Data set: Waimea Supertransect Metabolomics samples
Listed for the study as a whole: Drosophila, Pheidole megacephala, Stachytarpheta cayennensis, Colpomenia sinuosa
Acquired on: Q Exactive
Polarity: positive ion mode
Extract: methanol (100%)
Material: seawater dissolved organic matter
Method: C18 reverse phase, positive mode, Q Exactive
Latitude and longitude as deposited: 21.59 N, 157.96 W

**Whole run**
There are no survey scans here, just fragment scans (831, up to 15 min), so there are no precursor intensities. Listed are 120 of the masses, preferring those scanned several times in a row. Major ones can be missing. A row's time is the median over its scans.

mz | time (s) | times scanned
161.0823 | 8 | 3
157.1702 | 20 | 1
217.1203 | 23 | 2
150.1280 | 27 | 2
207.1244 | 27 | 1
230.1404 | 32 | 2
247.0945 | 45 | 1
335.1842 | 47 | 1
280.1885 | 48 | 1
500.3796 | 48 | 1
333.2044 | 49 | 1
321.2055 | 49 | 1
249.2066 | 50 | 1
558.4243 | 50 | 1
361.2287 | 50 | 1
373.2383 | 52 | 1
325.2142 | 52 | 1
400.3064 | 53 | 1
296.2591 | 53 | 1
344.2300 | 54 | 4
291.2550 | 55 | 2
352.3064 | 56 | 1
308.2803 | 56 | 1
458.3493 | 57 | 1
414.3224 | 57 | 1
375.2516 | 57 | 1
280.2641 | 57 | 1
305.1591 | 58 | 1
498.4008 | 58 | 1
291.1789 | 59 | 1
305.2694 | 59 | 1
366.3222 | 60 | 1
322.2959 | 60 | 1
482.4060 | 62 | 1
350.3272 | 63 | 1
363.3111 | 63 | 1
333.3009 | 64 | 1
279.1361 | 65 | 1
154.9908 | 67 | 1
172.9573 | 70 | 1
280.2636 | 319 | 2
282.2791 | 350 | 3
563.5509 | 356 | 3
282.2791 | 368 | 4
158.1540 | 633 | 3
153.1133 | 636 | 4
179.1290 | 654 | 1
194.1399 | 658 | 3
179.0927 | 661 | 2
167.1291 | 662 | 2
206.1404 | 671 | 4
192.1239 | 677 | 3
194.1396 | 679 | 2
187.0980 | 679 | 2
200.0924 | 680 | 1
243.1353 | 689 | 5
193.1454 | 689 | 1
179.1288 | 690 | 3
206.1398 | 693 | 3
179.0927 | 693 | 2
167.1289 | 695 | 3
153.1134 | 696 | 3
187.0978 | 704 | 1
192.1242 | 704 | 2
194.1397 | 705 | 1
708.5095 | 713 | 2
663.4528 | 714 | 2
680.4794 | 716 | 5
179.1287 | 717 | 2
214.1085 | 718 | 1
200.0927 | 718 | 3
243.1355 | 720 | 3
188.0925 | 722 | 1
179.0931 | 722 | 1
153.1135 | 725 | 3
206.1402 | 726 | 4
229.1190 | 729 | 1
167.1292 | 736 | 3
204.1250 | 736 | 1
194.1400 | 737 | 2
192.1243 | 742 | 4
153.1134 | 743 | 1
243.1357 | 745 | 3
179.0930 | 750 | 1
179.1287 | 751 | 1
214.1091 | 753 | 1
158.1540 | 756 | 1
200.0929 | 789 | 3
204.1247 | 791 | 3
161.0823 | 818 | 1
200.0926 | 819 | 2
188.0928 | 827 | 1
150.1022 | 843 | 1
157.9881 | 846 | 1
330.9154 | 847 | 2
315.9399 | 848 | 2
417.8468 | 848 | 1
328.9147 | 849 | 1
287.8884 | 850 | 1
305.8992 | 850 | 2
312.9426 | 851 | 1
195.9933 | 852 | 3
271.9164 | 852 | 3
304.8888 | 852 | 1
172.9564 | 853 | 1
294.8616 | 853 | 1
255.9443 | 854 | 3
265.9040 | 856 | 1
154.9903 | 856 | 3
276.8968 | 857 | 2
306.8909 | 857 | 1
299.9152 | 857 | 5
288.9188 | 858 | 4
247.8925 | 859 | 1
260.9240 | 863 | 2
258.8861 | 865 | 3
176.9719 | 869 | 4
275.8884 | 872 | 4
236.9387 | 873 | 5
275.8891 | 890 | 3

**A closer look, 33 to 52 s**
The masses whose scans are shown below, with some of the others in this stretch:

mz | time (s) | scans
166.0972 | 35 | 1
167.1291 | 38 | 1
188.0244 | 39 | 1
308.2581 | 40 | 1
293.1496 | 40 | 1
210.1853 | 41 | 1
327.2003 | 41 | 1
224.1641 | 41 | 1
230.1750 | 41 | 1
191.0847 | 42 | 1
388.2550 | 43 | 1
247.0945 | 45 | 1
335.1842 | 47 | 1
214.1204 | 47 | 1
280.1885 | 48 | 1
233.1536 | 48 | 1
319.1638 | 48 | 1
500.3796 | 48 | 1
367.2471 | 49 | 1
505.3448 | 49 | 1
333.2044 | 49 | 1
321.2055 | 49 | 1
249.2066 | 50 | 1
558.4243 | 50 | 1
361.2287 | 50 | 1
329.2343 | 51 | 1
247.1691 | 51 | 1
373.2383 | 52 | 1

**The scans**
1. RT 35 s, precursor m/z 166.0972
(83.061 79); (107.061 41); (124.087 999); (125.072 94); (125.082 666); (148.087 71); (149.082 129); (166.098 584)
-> C8H12N3O+; most likely C8H11N3O as [M+H]+. No structure assigned. (p = 0.88).
Structure candidates for C8H11N3O [M+H]+, most likely first: 0.09 N-(2,5-dimethylpyrimidin-4-yl)acetamide, CC(=O)Nc1nc(C)ncc1C (in silico); 0.04 CC(=O)Nc1cnc(C)nc1C (in silico); 0.04 CC(=O)Nc1nc(C)cnc1C (in silico); 0.83 not listed
Peak formulas, by exact mass: 83.061 C4H7N2+ (C4H5NO lost); 107.061 C6H7N2+ (C2H5NO lost); 124.087 C6H10N3+ (C2H2O lost); 125.072 C6H9N2O+ (C2H3N lost); 148.087 C8H10N3+ (H2O lost); 166.098 C8H12N3O+ precursor

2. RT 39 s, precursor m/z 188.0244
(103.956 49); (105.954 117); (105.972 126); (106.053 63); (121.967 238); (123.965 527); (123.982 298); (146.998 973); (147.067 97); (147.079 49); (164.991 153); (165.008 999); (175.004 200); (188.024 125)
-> Reads as iron adduct ion (FeC5H12N2O2+). (p = 0.81)

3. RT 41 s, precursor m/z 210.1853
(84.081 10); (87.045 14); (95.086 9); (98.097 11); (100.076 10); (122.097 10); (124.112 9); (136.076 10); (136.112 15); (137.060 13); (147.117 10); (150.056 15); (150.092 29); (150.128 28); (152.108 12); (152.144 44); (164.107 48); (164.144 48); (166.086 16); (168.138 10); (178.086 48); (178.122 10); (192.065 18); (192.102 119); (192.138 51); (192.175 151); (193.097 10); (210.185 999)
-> Ion formula probably C13H24NO+.

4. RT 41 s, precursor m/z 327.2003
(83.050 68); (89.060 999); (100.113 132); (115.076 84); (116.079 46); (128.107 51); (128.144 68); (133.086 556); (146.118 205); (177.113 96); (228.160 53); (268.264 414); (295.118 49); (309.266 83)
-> [M+H]+ of C14H30O8; best candidate, uncertain: heptaethylene glycol, OCCOCCOCCOCCOCCOCCOCCO. (p = 0.58).
Structure candidates for C14H30O8 [M+H]+, most likely first: 0.58 heptaethylene glycol, OCCOCCOCCOCCOCCOCCOCCO; 0.42 not listed
Peak formulas, by exact mass: 83.050 C5H7O+; 89.060 C4H9O2+; 115.076 C6H11O2+; 133.086 C6H13O3+; 177.113 C8H17O4+

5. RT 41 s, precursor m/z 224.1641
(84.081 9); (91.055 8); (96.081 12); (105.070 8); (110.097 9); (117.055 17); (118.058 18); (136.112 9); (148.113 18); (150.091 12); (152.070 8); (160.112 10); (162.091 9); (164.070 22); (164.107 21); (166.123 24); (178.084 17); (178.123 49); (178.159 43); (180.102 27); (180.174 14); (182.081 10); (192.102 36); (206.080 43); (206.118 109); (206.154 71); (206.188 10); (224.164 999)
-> Mass differences fit H2O to 206.154, CH2O2 to 178.159, C2H6O to 178.123. Fragments with one fitting formula: 148.113 C10H14N+, 136.112 C9H14N+, 110.097 C7H12N+, 105.070 C8H9+, 96.081 C6H10N+, 91.055 C7H7+, 84.081 C5H10N+.

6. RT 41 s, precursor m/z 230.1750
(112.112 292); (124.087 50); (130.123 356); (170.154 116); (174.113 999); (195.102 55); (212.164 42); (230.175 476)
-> Likely Icaridin, CCC(C)OC(=O)N1CCCCC1CCO (C12H23NO3, [M+H]+). (p = 0.80).
Structure candidates for C12H23NO3 [M+H]+, most likely first: 0.80 Icaridin, CCC(C)OC(=O)N1CCCCC1CCO; 0.20 not listed
Peak formulas, by exact mass: 112.112 C7H14N+; 130.123 C7H16NO+ from *N1CCCCC1CCO; 170.154 C10H20NO+ (C2H4O2 lost); 174.113 C8H16NO3+ from *OC(=O)N1CCCCC1CCO; 230.175 C12H24NO3+ precursor

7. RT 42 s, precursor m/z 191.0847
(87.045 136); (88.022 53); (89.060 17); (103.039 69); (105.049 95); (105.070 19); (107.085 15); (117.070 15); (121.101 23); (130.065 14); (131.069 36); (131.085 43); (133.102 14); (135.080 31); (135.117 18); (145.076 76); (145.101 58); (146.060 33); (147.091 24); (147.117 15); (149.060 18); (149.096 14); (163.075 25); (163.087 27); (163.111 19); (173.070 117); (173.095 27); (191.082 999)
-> Fragments with one fitting formula: 89.060 C4H9O2+, 87.045 C4H7O2+.

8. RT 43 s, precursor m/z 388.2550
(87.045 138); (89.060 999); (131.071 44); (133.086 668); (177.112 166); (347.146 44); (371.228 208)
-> Likely Octaethylene glycol, OCCOCCOCCOCCOCCOCCOCCOCCO (C16H34O9, [M+NH4]+). (p = 0.89). Likely class: Organooxygen compounds.
Structure candidates for C16H34O9 [M+NH4]+, most likely first: 0.89 Octaethylene glycol, OCCOCCOCCOCCOCCOCCOCCOCCO; 0.11 not listed
Peak formulas, by exact mass: 87.045 C4H7O2+; 89.060 C4H9O2+ from *CCOCCO; 131.071 C6H11O3+; 133.086 C6H13O3+ from *CCOCCOCCO; 177.112 C8H17O4+ from *CCOCCOCCOCCO; 371.228 C16H35O9+ (NH3 lost)

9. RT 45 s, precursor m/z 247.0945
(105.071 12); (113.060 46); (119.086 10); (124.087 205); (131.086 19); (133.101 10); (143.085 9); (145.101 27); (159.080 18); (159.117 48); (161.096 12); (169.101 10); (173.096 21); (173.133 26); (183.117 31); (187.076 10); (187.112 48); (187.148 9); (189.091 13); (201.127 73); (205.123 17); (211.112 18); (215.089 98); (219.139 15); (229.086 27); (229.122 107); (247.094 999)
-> C12H16NaO4+; most likely C12H16O4 as [M+Na]+. No structure assigned.

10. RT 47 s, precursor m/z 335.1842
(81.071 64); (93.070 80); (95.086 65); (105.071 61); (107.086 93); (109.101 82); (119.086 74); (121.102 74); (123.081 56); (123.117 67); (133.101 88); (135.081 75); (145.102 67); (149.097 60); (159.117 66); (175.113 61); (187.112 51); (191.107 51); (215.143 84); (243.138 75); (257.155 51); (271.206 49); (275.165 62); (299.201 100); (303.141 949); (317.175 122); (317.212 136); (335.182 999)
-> Mass differences fit H2O to 317.175. Fragments with one fitting formula: 159.117 C12H15+, 149.097 C10H13O+, 145.102 C11H13+, 133.101 C10H13+, 123.117 C9H15+, 123.081 C8H11O+, 121.102 C9H13+, 119.086 C9H11+, 109.101 C8H13+, 107.086 C8H11+, 105.071 C8H9+, 95.086 C7H11+, 93.070 C7H9+, 81.071 C6H9+.

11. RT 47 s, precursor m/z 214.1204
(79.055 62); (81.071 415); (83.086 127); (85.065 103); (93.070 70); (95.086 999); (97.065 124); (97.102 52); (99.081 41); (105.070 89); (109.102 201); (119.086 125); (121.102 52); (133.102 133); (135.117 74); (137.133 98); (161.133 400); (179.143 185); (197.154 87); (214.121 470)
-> Likely DEET, CCN(CC)C(=O)c1cccc(C)c1 (C12H17NO, [M+Na]+). This ion alone may not settle the call. (p = 0.75).
Peak formulas, by exact mass: 79.055 C6H7+; 81.071 C6H9+; 83.086 C6H11+; 85.065 C5H9O+; 93.070 C7H9+ from *c1cccc(C)c1; 95.086 C7H11+; 97.065 C6H9O+; 97.102 C7H13+; 99.081 C6H11O+; 105.070 C8H9+; 109.102 C8H13+; 119.086 C9H11+ (C3H6NNaO lost); 121.102 C9H13+ (C3H4NNaO lost); 133.102 C10H13+ (C2H4NNaO lost); 135.117 C10H15+ (C2H2NNaO lost); 137.133 C10H17+ (C2NNaO lost); 161.133 C12H17+ (NNaO lost); 214.121 C12H17NNaO+ precursor

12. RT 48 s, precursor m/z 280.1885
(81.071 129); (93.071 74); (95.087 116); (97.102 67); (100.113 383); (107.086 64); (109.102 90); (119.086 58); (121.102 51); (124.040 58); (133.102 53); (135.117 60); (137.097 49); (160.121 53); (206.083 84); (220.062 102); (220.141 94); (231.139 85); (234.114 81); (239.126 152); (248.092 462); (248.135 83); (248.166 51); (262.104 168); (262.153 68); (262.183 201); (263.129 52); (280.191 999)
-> Fragments with one fitting formula: 109.102 C8H13+, 100.113 C6H14N+, 97.102 C7H13+, 95.087 C7H11+, 81.071 C6H9+.

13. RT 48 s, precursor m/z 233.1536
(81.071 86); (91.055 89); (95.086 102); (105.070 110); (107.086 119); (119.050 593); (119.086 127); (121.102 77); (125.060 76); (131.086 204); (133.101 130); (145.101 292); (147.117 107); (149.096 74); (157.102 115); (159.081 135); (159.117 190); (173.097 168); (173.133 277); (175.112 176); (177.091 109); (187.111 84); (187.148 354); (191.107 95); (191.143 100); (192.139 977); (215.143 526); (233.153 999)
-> Mass differences fit H2O to 215.143, CH2O2 to 187.148, C4H8 to 177.091, C2H4O2 to 173.133. Fragments with one fitting formula: 173.133 C13H17+, 159.117 C12H15+, 157.102 C12H13+, 147.117 C11H15+, 145.101 C11H13+, 133.101 C10H13+, 131.086 C10H11+, 121.102 C9H13+, 119.086 C9H11+, 107.086 C8H11+, 105.070 C8H9+, 95.086 C7H11+, 91.055 C7H7+, 81.071 C6H9+.

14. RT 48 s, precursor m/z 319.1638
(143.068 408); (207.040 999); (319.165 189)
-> Ion formula probably C17H23N2O4+. A better scan would help confirm this.

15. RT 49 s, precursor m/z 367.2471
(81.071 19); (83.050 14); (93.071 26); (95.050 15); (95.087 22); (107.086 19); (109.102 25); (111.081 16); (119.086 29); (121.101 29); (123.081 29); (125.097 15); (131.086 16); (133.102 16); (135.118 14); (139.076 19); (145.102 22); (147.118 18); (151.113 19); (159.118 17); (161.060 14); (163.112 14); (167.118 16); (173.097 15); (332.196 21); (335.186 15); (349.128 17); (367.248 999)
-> Ion formula probably C21H35O5+. (p = 0.72).
Structure candidates for C21H34O5 [M+H]+, most likely first: 0.33 Cortolone, CC12CCC(O)CC1CCC1C2C(=O)CC2(C)C1CCC2(O)C(O)CO; 0.67 not listed
Peak formulas, by exact mass: 81.071 C6H9+; 83.050 C5H7O+; 93.071 C7H9+; 95.050 C6H7O+; 95.087 C7H11+; 107.086 C8H11+; 109.102 C8H13+; 111.081 C7H11O+; 119.086 C9H11+; 121.101 C9H13+; 123.081 C8H11O+; 125.097 C8H13O+; 131.086 C10H11+; 133.102 C10H13+; 135.118 C10H15+; 139.076 C8H11O2+; 145.102 C11H13+; 147.118 C11H15+; 151.113 C10H15O+; 159.118 C12H15+; 161.060 C10H9O2+; 163.112 C11H15O+; 173.097 C12H13O+; 367.248 C21H35O5+ precursor

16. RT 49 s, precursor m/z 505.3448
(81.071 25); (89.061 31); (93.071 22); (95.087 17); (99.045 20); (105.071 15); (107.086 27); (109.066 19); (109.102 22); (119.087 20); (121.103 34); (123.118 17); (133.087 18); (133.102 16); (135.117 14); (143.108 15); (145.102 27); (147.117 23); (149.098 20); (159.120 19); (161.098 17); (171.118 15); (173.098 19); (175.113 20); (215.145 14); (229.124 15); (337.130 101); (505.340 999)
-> Fragments with one fitting formula: 171.118 C13H15+, 147.117 C11H15+, 145.102 C11H13+, 135.117 C10H15+, 133.102 C10H13+, 133.087 C6H13O3+, 123.118 C9H15+, 109.102 C8H13+, 109.066 C7H9O+, 107.086 C8H11+, 105.071 C8H9+, 99.045 C5H7O2+, 95.087 C7H11+, 93.071 C7H9+. Possible markers: 133.087 (polyethylene glycol unit).

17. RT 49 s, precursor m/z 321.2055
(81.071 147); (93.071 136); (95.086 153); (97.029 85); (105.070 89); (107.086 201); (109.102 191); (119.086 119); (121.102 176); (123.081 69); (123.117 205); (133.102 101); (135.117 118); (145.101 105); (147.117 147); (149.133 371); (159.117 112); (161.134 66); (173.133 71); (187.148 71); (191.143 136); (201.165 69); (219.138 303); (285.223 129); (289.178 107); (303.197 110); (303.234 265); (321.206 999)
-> Composition C19H29O4+; not identified further. (p = 1.00).
Peak formulas, by exact mass: 81.071 C6H9+; 93.071 C7H9+; 95.086 C7H11+; 97.029 C5H5O2+; 105.070 C8H9+; 107.086 C8H11+; 109.102 C8H13+; 119.086 C9H11+; 121.102 C9H13+; 123.081 C8H11O+; 123.117 C9H15+; 133.102 C10H13+; 135.117 C10H15+; 145.101 C11H13+; 147.117 C11H15+; 149.133 C11H17+; 159.117 C12H15+; 161.134 C12H17+; 173.133 C13H17+; 187.148 C14H19+; 191.143 C13H19O+; 201.165 C15H21+; 219.138 C14H19O2+; 303.197 C19H27O3+ (H2O lost); 321.206 C19H29O4+ precursor

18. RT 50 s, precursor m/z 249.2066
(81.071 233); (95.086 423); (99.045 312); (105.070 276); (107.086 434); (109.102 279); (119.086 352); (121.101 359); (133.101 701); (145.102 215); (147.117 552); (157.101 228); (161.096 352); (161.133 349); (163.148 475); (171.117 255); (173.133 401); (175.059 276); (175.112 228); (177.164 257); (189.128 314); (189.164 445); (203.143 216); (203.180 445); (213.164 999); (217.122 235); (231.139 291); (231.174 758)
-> Ion formula probably C13H29O4+. This spectrum alone may not be enough to confirm it.

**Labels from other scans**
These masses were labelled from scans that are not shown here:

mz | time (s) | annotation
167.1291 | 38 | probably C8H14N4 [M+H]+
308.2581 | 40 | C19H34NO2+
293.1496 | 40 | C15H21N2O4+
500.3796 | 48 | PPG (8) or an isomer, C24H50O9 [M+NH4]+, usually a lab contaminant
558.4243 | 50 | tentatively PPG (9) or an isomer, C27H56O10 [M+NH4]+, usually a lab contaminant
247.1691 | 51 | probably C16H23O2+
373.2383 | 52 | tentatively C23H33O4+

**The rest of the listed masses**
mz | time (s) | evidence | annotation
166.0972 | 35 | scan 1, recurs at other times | probably C8H11N3O [M+H]+ (perhaps background, or a peak's tail)
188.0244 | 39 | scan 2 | probably an iron adduct ion
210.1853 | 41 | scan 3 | tentatively C13H24NO+
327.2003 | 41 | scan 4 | tentatively heptaethylene glycol, C14H30O8 [M+H]+, usually a lab contaminant
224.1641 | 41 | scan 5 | unassigned
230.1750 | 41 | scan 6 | likely Icaridin, C12H23NO3 [M+H]+
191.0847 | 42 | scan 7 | unassigned
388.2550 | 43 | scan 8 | likely Octaethylene glycol, C16H34O9 [M+NH4]+, usually a lab contaminant
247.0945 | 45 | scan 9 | probably C12H16O4 [M+Na]+
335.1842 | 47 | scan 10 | unassigned
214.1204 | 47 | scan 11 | likely DEET, C12H17NO [M+Na]+
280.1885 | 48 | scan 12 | unassigned
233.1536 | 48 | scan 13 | unassigned
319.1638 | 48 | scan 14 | tentatively C17H23N2O4+
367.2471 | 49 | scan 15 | tentatively C21H35O5+
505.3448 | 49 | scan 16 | unassigned
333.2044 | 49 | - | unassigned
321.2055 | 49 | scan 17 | C19H29O4+
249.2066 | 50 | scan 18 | tentatively C13H29O4+
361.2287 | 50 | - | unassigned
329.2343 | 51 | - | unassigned